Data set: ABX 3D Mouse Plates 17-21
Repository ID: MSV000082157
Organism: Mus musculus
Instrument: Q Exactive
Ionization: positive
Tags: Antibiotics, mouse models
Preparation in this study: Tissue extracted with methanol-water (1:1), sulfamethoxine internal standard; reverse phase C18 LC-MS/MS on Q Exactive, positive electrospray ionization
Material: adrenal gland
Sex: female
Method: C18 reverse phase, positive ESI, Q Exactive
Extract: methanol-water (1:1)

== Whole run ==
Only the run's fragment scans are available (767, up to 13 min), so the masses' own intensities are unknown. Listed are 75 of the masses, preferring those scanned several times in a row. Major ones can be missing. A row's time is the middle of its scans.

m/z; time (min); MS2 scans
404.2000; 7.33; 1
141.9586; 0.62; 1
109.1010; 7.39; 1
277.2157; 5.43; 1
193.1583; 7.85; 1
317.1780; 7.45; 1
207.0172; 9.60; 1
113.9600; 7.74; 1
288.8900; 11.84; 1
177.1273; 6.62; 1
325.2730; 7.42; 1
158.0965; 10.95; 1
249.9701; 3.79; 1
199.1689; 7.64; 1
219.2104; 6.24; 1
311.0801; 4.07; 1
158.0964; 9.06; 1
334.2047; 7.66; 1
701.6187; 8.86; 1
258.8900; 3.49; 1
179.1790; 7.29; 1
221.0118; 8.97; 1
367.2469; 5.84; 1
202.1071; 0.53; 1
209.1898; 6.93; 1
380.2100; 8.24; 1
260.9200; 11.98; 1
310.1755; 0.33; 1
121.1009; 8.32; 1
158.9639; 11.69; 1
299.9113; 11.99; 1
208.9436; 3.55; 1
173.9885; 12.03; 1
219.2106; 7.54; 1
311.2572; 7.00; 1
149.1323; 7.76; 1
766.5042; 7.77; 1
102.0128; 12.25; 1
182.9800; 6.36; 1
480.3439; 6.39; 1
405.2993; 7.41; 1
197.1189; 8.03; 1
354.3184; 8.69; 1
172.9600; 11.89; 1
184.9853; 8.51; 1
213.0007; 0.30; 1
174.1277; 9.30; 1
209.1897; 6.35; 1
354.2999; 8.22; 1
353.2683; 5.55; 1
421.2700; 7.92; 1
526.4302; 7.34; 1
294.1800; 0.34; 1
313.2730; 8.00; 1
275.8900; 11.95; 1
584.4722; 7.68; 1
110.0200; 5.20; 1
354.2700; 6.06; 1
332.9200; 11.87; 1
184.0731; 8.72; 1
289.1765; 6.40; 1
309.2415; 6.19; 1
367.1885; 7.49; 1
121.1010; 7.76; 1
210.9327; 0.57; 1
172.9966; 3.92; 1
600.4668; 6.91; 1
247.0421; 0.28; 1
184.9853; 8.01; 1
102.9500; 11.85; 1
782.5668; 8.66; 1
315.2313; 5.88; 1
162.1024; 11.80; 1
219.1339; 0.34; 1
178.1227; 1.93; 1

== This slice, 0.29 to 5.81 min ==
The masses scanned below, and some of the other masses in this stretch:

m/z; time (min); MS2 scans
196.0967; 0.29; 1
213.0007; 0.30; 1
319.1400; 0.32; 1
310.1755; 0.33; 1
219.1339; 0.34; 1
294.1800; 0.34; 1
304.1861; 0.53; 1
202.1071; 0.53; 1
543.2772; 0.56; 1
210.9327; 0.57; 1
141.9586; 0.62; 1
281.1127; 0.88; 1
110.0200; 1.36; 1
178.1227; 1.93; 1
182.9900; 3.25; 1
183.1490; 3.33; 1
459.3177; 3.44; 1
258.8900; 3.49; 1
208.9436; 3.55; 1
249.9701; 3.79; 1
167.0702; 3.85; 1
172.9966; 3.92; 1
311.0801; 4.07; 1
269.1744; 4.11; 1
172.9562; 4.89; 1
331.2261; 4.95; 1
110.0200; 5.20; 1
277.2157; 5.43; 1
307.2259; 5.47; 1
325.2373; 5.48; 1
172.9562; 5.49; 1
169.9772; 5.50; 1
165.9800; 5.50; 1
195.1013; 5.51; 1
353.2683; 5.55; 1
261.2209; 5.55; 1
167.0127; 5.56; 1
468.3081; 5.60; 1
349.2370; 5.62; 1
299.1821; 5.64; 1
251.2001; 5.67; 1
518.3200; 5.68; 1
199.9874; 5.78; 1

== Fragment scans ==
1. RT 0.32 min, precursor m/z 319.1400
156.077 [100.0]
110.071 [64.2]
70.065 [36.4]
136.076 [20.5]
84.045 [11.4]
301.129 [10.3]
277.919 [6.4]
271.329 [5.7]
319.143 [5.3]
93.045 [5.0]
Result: [M+H]+ of C15H18N4O4; probably YH dipeptide, NC(Cc1ccc(O)cc1)C(=O)NC(Cc1cnc[nH]1)C(=O)O or a near isomer. Likely class: Carboxylic acids and derivatives.
Peak assignments:
- 70.065 C4H8N+
- 84.045 C4H6NO+
- 93.045 C5H5N2+
- 110.071 C5H8N3+
- 136.076 C8H10NO+
- 156.077 C6H10N3O2+
- 301.129 C15H17N4O3+
- 319.143 C15H19N4O4+ (precursor)

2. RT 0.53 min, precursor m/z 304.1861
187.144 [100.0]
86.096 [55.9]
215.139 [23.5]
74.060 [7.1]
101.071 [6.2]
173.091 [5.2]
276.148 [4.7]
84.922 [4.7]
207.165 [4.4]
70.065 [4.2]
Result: Ion C13H26N3O5+, likely [M+H]+ of C13H25N3O5; structure open. Likely class: Polypeptides. A better scan would help confirm this.
Ranked candidates for C13H25N3O5 [M+H]+:
- Thr-Leu-Ala, CC(C)CC(NC(=O)C(N)C(C)O)C(=O)NC(C)C(=O)O (0.23)
- Thr-Ile-Ala, CCC(C)C(NC(=O)C(N)C(C)O)C(=O)NC(C)C(=O)O (0.10)
- not listed (0.67)
Peak assignments:
- 70.065 C4H8N+
- 74.060 C3H8NO+
- 86.096 C5H12N+
- 101.071 C4H9N2O+
- 187.144 C9H19N2O2+
- 215.139 C10H19N2O3+

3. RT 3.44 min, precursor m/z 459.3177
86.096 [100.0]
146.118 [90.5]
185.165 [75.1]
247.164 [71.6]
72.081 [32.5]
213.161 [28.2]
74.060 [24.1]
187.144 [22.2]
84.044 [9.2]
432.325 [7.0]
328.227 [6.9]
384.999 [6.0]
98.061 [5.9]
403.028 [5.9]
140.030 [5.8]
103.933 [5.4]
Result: Ion C22H43N4O6+, likely [M+H]+ of C22H42N4O6; structure open. Likely class: Polypeptides.
Peak assignments:
- 72.081 C4H10N+
- 74.060 C3H8NO+
- 84.044 C4H6NO+
- 86.096 C5H12N+
- 98.061 C5H8NO+
- 146.118 C7H16NO2+
- 185.165 C10H21N2O+
- 187.144 C9H19N2O2+
- 213.161 C11H21N2O2+
- 247.164 C11H23N2O4+
- 328.227 C21H30NO2+

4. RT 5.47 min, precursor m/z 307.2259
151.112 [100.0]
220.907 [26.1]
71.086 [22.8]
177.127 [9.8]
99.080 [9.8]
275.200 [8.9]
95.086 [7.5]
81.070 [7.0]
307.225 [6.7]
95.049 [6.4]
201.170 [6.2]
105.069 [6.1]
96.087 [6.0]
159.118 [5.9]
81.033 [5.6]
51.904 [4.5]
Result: Ion formula probably C19H31O3+.
Peak assignments:
- 71.086 C5H11+
- 81.033 C5H5O+
- 81.070 C6H9+
- 95.049 C6H7O+
- 95.086 C7H11+
- 99.080 C6H11O+
- 105.069 C8H9+
- 151.112 C10H15O+
- 159.118 C12H15+
- 177.127 C12H17O+
- 275.200 C18H27O2+
- 307.225 C19H31O3+ (precursor)

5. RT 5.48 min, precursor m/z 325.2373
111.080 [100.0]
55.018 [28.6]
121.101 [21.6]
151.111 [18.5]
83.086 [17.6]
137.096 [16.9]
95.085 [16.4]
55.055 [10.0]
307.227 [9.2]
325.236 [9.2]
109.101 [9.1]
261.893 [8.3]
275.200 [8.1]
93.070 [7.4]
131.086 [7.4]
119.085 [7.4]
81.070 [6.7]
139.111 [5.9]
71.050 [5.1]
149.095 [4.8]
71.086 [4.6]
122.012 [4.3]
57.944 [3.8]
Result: Tentatively the lipid FA 18:3;O2 methyl ester (C19H32O4, [M+H]+).
Peak assignments:
- 55.018 C3H3O+
- 55.055 C4H7+
- 71.050 C4H7O+
- 71.086 C5H11+
- 81.070 C6H9+
- 83.086 C6H11+
- 93.070 C7H9+
- 95.085 C7H11+
- 109.101 C8H13+
- 111.080 C7H11O+
- 119.085 C9H11+
- 121.101 C9H13+
- 131.086 C10H11+
- 137.096 C9H13O+
- 139.111 C9H15O+
- 151.111 C10H15O+
- 275.200 C18H27O2+
- 307.227 C19H31O3+
- 325.236 C19H33O4+ (precursor)

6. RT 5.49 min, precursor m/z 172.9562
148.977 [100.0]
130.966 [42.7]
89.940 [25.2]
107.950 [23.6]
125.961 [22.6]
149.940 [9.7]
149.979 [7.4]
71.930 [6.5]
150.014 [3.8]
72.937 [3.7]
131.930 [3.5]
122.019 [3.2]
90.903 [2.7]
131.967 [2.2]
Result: Likely inorganic or metal-containing ion.

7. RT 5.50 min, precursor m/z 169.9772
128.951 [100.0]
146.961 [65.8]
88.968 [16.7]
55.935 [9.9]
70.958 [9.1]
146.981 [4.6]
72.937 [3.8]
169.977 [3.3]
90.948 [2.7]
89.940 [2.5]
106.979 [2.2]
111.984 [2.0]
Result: Likely inorganic or metal-containing ion.

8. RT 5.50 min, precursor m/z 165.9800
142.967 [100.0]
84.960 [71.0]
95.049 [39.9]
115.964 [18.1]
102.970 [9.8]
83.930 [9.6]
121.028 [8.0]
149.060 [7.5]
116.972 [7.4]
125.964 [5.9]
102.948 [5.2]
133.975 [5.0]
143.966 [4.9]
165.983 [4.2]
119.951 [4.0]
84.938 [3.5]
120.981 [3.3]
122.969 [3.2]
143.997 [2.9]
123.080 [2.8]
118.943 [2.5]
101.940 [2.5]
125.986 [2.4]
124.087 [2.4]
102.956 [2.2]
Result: Likely inorganic or metal-containing ion.

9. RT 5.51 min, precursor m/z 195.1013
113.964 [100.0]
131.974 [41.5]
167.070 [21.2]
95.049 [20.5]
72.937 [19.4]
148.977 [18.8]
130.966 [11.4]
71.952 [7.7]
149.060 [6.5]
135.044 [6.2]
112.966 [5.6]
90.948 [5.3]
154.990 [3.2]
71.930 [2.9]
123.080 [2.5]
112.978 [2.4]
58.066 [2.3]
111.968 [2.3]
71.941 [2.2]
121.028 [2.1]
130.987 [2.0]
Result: Ion C11H15O3+, likely [M+H]+ of C11H14O3; structure open. Much of the strong signal is not assigned to this ion.

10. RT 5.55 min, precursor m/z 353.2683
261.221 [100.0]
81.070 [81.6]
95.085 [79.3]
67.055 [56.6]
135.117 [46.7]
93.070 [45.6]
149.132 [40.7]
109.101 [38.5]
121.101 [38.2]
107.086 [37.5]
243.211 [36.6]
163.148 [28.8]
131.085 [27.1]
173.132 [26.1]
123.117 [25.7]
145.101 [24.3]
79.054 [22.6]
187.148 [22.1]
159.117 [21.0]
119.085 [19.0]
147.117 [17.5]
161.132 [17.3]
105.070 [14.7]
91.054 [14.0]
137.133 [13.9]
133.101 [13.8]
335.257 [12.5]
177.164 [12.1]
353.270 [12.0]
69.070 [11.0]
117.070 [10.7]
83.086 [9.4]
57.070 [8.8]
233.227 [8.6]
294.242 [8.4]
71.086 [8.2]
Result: Tentatively the lipid MG 18:3 (C21H36O4, [M+H]+).
Peak assignments:
- 57.070 C4H9+
- 67.055 C5H7+
- 69.070 C5H9+
- 71.086 C5H11+
- 79.054 C6H7+
- 81.070 C6H9+
- 83.086 C6H11+
- 91.054 C7H7+
- 93.070 C7H9+
- 95.085 C7H11+
- 105.070 C8H9+
- 107.086 C8H11+
- 109.101 C8H13+
- 117.070 C9H9+
- 119.085 C9H11+
- 121.101 C9H13+
- 123.117 C9H15+
- 131.085 C10H11+
- 133.101 C10H13+
- 135.117 C10H15+
- 137.133 C10H17+
- 145.101 C11H13+
- 147.117 C11H15+
- 149.132 C11H17+
- 159.117 C12H15+
- 161.132 C12H17+
- 163.148 C12H19+
- 173.132 C13H17+
- 177.164 C13H21+
- 187.148 C14H19+
- 233.227 C17H29+
- 243.211 C18H27+
- 261.221 C18H29O+
- 335.257 C21H35O3+
- 353.270 C21H37O4+ (precursor)

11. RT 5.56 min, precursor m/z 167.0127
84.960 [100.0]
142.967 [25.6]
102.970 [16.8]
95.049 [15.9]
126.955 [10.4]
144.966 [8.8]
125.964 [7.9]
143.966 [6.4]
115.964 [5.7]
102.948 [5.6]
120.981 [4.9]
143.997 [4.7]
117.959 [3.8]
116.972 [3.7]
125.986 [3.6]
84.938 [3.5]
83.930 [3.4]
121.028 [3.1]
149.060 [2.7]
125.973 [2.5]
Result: Likely inorganic or metal-containing ion.

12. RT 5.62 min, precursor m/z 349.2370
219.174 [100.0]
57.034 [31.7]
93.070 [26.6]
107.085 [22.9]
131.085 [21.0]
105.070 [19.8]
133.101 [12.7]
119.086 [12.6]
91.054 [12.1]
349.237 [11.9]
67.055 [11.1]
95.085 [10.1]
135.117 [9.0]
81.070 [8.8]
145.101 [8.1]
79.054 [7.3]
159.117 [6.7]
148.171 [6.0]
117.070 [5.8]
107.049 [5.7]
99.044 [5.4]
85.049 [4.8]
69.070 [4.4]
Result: Ion formula C21H33O4+; adduct and structure open. A better scan would help confirm this.
Ranked candidates for C21H32O4 [M+H]+:
- 6,7,16-trihydroxyhenicosa-8,10,14-trien-12-yn-2-one, CCCCCC(O)C=CC#CC=CC=CC(O)C(O)CCCC(C)=O (0.08)
- not listed (0.92)
Peak assignments:
- 57.034 C3H5O+
- 67.055 C5H7+
- 69.070 C5H9+
- 79.054 C6H7+
- 81.070 C6H9+
- 91.054 C7H7+
- 93.070 C7H9+
- 95.085 C7H11+
- 99.044 C5H7O2+
- 105.070 C8H9+
- 107.049 C7H7O+
- 107.085 C8H11+
- 117.070 C9H9+
- 119.086 C9H11+
- 131.085 C10H11+
- 133.101 C10H13+
- 135.117 C10H15+
- 145.101 C11H13+
- 159.117 C12H15+
- 219.174 C15H23O+
- 349.237 C21H33O4+ (precursor)

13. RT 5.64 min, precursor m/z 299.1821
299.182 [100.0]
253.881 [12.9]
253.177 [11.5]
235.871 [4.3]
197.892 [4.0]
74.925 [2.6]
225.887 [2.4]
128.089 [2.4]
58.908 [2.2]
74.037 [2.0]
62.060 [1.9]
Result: Likely inorganic or metal-containing ion. A better scan would help confirm this.

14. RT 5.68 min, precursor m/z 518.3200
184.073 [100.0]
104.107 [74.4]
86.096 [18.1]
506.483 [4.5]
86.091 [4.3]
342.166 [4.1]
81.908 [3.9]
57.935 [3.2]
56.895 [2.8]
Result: Fragments with one fitting formula: 104.107 C5H14NO+, 86.096 C5H12N+. Tentative formulas, best first: C24H50NNaO7P+ 0.39. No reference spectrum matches.

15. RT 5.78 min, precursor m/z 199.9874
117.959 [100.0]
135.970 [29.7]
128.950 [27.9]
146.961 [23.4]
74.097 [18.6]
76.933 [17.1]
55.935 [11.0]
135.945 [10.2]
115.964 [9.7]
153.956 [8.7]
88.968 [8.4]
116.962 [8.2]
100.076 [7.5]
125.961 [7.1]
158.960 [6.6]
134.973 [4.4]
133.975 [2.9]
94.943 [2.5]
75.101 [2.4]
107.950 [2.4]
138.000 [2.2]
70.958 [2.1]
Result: Likely inorganic or metal-containing ion.

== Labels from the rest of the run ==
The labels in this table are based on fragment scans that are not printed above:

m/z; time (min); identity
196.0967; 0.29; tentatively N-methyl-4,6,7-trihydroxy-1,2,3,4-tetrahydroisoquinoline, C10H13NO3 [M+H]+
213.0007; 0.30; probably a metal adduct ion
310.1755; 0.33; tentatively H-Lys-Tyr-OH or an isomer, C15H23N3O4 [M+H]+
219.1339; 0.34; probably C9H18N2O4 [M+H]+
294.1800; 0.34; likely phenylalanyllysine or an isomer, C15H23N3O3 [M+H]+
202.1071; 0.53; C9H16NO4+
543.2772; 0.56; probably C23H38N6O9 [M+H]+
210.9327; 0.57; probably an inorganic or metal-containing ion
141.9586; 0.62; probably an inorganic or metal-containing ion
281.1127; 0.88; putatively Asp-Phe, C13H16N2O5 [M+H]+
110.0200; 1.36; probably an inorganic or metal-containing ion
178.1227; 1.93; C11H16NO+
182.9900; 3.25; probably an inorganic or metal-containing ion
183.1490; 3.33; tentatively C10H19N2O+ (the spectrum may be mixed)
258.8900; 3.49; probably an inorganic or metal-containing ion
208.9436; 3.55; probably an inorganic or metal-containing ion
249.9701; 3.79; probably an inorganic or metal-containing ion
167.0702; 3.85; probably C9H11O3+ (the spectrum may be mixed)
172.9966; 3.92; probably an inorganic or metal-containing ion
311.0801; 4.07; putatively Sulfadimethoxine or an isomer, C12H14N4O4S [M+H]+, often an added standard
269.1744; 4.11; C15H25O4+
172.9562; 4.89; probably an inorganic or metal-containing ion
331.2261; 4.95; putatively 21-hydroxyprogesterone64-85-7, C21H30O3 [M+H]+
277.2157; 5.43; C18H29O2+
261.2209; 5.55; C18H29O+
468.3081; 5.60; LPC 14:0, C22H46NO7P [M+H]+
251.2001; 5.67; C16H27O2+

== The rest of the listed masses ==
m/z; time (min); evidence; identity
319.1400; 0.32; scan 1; likely YH dipeptide or an isomer, C15H18N4O4 [M+H]+
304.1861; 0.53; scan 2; probably C13H25N3O5 [M+H]+
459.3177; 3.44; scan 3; probably C22H42N4O6 [M+H]+
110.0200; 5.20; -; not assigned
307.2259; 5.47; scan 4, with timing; probably [M+H-H2O]+ of the molecule that gives 325.2373 (tentatively FA 18:3;O2 methyl ester)
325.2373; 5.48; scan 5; tentatively FA 18:3;O2 methyl ester, C19H32O4 [M+H]+
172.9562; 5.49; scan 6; probably an inorganic or metal-containing ion
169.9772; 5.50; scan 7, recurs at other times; probably an inorganic or metal-containing ion (perhaps background, or a peak's tail)
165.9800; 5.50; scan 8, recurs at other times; probably an inorganic or metal-containing ion (perhaps background, or a peak's tail)
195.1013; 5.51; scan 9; probably C11H14O3 [M+H]+ (the spectrum may be mixed)
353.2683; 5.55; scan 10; tentatively MG 18:3, C21H36O4 [M+H]+
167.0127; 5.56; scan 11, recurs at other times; probably an inorganic or metal-containing ion (perhaps background, or a peak's tail)
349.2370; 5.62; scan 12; probably C21H33O4+
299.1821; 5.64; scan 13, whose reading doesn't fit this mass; not assigned
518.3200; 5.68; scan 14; not assigned
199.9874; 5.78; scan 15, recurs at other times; probably an inorganic or metal-containing ion (perhaps background, or a peak's tail)

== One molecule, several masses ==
- At 5.48 min, 2 masses probably come from one molecule, tentatively FA 18:3;O2 methyl ester (C19H32O4): 325.2373 [M+H]+ and 307.2259 [M+H-H2O]+.